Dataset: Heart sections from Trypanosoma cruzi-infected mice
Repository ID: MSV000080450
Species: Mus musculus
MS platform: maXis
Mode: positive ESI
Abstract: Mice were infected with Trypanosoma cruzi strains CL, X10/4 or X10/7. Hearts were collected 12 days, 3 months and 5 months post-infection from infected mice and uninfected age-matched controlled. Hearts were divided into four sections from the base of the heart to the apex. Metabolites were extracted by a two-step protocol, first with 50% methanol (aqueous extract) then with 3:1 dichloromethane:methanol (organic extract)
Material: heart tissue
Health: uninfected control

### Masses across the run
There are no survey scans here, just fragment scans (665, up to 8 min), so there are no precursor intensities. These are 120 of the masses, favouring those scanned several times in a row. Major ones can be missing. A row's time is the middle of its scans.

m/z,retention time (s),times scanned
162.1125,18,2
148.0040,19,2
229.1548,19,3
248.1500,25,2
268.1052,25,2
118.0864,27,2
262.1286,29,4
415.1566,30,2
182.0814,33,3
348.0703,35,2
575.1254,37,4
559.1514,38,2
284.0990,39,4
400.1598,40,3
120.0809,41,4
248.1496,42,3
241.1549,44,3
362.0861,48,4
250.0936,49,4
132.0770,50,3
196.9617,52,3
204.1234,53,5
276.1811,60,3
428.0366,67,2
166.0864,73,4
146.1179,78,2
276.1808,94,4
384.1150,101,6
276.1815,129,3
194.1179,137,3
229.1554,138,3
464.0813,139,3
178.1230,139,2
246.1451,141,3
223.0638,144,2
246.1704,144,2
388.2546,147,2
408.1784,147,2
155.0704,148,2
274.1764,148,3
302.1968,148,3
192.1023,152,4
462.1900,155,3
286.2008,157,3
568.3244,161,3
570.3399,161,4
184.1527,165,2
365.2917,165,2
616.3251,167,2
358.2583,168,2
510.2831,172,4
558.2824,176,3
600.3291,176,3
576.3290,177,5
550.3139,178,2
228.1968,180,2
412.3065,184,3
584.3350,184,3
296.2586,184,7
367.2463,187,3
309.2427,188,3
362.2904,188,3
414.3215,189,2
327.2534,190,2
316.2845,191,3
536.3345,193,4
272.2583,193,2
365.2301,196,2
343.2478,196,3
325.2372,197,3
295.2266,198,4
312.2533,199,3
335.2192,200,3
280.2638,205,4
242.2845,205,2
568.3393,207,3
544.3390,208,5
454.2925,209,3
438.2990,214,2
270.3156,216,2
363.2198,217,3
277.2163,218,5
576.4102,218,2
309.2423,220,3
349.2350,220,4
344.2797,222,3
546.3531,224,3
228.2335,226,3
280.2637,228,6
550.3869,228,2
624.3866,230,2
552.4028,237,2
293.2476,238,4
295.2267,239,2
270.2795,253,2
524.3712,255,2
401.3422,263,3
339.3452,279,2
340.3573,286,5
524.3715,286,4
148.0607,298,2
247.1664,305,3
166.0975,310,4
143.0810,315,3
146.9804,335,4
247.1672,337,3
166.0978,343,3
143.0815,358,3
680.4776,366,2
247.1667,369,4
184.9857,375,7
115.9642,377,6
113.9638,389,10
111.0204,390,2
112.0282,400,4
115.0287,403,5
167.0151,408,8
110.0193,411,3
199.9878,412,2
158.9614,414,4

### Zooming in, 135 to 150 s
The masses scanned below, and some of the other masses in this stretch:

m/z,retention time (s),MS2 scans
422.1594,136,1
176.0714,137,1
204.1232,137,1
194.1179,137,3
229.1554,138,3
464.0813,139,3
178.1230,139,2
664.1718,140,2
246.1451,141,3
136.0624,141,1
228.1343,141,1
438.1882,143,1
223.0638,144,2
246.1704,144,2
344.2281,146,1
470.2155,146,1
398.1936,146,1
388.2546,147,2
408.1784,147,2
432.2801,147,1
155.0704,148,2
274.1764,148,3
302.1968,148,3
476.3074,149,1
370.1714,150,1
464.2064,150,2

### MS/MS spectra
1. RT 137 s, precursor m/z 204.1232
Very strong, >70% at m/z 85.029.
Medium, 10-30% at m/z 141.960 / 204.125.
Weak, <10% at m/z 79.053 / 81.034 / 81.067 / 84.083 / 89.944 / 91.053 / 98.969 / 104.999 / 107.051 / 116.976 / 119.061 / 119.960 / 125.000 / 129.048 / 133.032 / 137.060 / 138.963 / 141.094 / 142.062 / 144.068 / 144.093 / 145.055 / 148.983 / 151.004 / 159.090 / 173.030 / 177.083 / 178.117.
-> Tentatively Acetylcarnitine, CC(=O)OC(CC(=O)O)C[N+](C)(C)C (C9H18NO4, [M]+).
Possible structures for C9H18NO4 [M]+ (probability):
- Acetylcarnitine, CC(=O)OC(CC(=O)O)C[N+](C)(C)C, p=0.56
- none of these, p=0.44
Peaks:
- 81.034 C5H5O+
- 85.029 C4H5O2+ loss of C5H13NO2
- 91.053 C7H7+
- 137.060 C8H9O2+
- 204.125 C9H18NO4+ (precursor)

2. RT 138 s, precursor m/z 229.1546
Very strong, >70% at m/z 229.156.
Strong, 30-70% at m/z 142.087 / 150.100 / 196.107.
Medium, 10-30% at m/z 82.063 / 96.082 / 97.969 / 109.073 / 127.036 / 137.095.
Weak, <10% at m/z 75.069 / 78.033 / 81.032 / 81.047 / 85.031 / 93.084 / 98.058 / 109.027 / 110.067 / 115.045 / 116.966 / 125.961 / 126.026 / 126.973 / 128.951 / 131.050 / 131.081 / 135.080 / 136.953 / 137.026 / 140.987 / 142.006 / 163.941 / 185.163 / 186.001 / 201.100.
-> By mass alone: 131.081 C5H11N2O2+.

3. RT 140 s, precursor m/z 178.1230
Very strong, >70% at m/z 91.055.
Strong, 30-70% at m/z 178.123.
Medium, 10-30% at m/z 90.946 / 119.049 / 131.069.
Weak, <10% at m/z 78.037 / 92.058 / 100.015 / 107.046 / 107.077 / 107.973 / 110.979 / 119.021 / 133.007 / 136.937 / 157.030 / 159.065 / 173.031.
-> Ion formula C11H16NO+; adduct and structure open. A better scan would help confirm this.
Peaks:
- 91.055 C7H7+ loss of C4H9NO
- 119.049 C8H7O+ loss of C3H9N
- 178.123 C11H16NO+ (precursor)

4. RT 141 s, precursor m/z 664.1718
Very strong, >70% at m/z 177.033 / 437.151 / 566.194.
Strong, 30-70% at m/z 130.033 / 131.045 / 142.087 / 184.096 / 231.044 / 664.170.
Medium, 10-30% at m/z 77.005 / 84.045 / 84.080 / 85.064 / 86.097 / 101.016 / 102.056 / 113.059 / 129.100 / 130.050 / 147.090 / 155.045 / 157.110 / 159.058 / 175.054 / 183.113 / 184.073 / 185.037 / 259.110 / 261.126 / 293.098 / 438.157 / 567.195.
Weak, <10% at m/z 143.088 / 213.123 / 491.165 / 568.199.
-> Mass differences fit H3PO4 to 566.194. By mass alone: 155.045 C6H7N2O3+, 142.087 C7H12NO2+, 130.050 C5H8NO3+, 86.097 C5H12N+, 84.080 C5H10N+, 84.045 C4H6NO+.

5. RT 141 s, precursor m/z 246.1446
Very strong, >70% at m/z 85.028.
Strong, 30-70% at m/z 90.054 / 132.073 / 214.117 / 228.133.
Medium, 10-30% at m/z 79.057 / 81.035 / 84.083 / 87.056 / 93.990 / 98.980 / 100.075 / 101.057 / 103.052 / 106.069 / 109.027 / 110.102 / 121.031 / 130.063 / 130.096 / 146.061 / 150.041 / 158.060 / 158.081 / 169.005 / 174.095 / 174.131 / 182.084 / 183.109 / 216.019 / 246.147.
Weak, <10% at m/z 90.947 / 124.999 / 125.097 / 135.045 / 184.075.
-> Ion formula probably C10H20N3O4+. Another ion of the same compound would help confirm this.

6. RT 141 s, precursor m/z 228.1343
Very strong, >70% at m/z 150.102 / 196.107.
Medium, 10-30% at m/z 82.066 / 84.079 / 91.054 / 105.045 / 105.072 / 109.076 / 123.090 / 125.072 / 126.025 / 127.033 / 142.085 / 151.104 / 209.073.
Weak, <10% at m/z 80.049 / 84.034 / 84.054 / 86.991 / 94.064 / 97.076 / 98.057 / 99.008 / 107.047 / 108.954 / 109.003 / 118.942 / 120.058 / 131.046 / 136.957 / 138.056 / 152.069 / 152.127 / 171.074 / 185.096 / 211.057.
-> Ion C10H18N3O3+, likely [M+H]+ of C10H17N3O3; structure open.
Peaks:
- 80.049 C5H6N+ loss of C5H12N2O3
- 91.054 C7H7+ loss of C3H11N3O3
- 94.064 C6H8N+ loss of C4H10N2O3
- 97.076 C5H9N2+ loss of C5H9NO3
- 99.008 C4H3O3+ loss of C6H15N3
- 105.045 C6H5N2+
- 109.003 C4HN2O2+
- 109.076 C6H9N2+ loss of C4H9NO3
- 125.072 C6H9N2O+ loss of C4H9NO2
- 131.046 C4H7N2O3+ loss of C6H11N
- 142.085 C7H12NO2+ loss of C3H6N2O
- 150.102 C8H12N3+ loss of C2H6O3
- 196.107 C9H14N3O2+ loss of CH4O

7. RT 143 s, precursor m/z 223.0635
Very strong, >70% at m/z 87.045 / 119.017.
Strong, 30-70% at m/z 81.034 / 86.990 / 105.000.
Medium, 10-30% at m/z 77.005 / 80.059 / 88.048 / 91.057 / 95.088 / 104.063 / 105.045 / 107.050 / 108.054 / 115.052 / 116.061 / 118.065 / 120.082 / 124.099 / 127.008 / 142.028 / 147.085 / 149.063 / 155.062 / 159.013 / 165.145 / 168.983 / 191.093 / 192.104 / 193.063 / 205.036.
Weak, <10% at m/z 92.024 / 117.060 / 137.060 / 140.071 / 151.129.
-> Mass differences fit C2H2O3 to 149.063, C6H10O4 to 77.005. By mass alone: 118.065 C8H8N+, 92.024 C4H2N3+, 87.045 C4H7O2+, 81.034 C5H5O+.

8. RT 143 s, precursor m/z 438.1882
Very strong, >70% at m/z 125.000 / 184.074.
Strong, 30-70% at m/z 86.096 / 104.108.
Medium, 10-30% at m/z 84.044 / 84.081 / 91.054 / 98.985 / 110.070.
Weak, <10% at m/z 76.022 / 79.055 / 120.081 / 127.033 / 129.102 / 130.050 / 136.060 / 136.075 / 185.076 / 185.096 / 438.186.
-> A weak lead: LPC 10:3;O2, C18H32NO9P, [M+H]+.
Peaks:
- 79.055 C6H7+
- 84.044 C4H6NO+
- 84.081 C5H10N+
- 86.096 C5H12N+
- 91.054 C7H7+
- 98.985 H4O4P+
- 104.108 C5H14NO+
- 120.081 C8H10N+
- 125.000 C2H6O4P+
- 130.050 C5H8NO3+
- 136.060 C4H10NO4+
- 136.075 C8H10NO+
- 184.074 C5H15NO4P+
- 185.096 C13H13O+

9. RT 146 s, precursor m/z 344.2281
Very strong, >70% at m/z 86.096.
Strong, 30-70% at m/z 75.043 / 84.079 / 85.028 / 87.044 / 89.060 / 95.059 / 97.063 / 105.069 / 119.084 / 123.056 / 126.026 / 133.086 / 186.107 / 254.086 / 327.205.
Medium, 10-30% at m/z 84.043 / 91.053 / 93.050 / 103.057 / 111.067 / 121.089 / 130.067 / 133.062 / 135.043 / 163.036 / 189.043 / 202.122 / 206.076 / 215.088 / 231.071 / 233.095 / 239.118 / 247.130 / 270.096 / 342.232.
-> Ion formula probably C14H34NO8+. A better scan would help confirm this.

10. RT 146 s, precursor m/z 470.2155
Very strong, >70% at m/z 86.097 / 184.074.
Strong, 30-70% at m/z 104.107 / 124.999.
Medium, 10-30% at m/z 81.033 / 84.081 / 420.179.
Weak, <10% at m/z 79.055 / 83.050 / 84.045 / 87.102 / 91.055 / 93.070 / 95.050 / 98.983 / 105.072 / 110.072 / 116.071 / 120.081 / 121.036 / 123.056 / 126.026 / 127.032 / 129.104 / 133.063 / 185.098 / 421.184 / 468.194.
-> A weak lead: PC 11:1;O2, C19H36NO10P, [M+H]+.
Peaks:
- 79.055 C6H7+
- 81.033 C5H5O+
- 84.045 C4H6NO+
- 84.081 C5H10N+
- 86.097 C5H12N+
- 91.055 C7H7+
- 93.070 C7H9+
- 104.107 C5H14NO+
- 116.071 C5H10NO2+
- 120.081 C8H10N+
- 124.999 C2H6O4P+
- 184.074 C5H15NO4P+
- 420.179 C18H31NO8P+

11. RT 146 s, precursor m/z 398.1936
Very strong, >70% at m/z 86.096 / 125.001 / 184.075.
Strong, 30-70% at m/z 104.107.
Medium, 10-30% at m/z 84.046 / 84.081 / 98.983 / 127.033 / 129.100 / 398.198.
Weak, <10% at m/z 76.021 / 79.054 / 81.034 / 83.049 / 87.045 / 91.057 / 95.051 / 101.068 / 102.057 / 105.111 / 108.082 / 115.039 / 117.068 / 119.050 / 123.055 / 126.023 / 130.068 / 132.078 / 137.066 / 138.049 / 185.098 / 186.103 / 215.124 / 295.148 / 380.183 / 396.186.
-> Ion C16H33NO8P+, likely [M+H]+ of C16H32NO8P; structure open. Class: Glycerophospholipids.
Peaks:
- 79.054 C6H7+
- 81.034 C5H5O+
- 83.049 C5H7O+
- 84.081 C5H10N+
- 86.096 C5H12N+
- 104.107 C5H14NO+
- 115.039 C5H7O3+
- 125.001 C2H6O4P+
- 380.183 C16H31NO7P+ loss of H2O

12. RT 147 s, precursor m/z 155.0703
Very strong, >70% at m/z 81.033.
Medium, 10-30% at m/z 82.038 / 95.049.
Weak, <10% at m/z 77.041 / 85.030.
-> Ion formula C8H11O3+; adduct and structure open. A better scan would help confirm this.
Possible structures for C8H10O3 [M+H]+ (probability):
- methyl 3-(furan-2-yl)propanoate, COC(=O)CCc1ccco1, p=0.15
- methyl 3-(furan-3-yl)propanoate, COC(=O)CCc1ccoc1, p=0.03
- none of these, p=0.82
Peaks:
- 81.033 C5H5O+ loss of C3H6O2
- 95.049 C6H7O+ loss of C2H4O2

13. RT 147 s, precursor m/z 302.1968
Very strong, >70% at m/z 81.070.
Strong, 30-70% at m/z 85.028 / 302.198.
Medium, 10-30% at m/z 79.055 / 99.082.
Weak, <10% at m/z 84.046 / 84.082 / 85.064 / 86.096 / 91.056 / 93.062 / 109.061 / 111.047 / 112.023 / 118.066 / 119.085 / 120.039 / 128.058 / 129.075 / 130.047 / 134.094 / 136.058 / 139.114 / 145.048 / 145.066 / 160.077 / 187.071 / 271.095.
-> Ion formula probably C15H28NO5+.
Peaks:
- 79.055 C6H7+
- 81.070 C6H9+
- 85.028 C4H5O2+
- 85.064 C5H9O+
- 86.096 C5H12N+
- 118.066 C8H8N+
- 119.085 C9H11+
- 302.198 C15H28NO5+ (precursor)

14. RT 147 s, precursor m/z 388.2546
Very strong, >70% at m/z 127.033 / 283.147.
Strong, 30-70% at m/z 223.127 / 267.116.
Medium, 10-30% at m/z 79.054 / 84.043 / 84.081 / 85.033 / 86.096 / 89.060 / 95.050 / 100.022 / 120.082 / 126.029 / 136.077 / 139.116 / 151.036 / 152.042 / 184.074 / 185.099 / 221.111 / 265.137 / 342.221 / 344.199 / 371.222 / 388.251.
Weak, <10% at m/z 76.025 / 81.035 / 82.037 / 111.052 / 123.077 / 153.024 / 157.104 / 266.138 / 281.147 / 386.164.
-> Ion formula probably C16H38NO9+. A better scan would help confirm this. Some main peaks are unassigned, so the spectrum may be mixed.

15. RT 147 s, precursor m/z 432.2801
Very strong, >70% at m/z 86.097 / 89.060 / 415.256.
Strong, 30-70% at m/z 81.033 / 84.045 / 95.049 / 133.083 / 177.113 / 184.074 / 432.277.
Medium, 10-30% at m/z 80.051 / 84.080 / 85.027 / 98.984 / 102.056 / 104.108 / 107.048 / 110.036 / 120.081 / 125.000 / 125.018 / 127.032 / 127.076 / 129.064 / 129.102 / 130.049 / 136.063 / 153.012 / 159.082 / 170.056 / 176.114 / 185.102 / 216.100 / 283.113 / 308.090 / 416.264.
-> By mass alone: 130.049 C5H8NO3+, 127.076 C7H11O2+, 120.081 C8H10N+, 104.108 C5H14NO+, 89.060 C4H9O2+, 86.097 C5H12N+, 84.080 C5H10N+, 84.045 C4H6NO+.

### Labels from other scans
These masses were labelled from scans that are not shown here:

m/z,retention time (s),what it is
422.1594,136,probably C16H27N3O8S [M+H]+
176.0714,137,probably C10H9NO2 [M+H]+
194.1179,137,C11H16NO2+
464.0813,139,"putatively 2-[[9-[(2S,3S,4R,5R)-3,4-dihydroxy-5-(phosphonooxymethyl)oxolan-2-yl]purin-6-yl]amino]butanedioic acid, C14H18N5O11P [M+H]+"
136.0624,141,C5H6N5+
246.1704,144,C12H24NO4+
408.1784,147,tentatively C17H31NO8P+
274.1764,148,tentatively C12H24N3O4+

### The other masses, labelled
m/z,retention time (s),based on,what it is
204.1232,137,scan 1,"tentatively Acetylcarnitine, C9H18NO4 [M]+"
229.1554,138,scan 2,not assigned
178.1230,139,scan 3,probably C11H16NO+
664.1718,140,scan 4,not assigned
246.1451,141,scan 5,tentatively C10H20N3O4+
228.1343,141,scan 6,probably C10H17N3O3 [M+H]+
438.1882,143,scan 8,"tentatively LPC 10:3;O2, C18H32NO9P [M+H]+"
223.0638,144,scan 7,not assigned
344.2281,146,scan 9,tentatively C14H34NO8+
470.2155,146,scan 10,"tentatively PC 11:1;O2, C19H36NO10P [M+H]+"
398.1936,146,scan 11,probably C16H32NO8P [M+H]+
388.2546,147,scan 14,tentatively C16H38NO9+ (the spectrum may be mixed)
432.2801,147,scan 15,not assigned
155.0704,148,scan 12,probably C8H11O3+
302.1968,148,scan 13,tentatively C15H28NO5+
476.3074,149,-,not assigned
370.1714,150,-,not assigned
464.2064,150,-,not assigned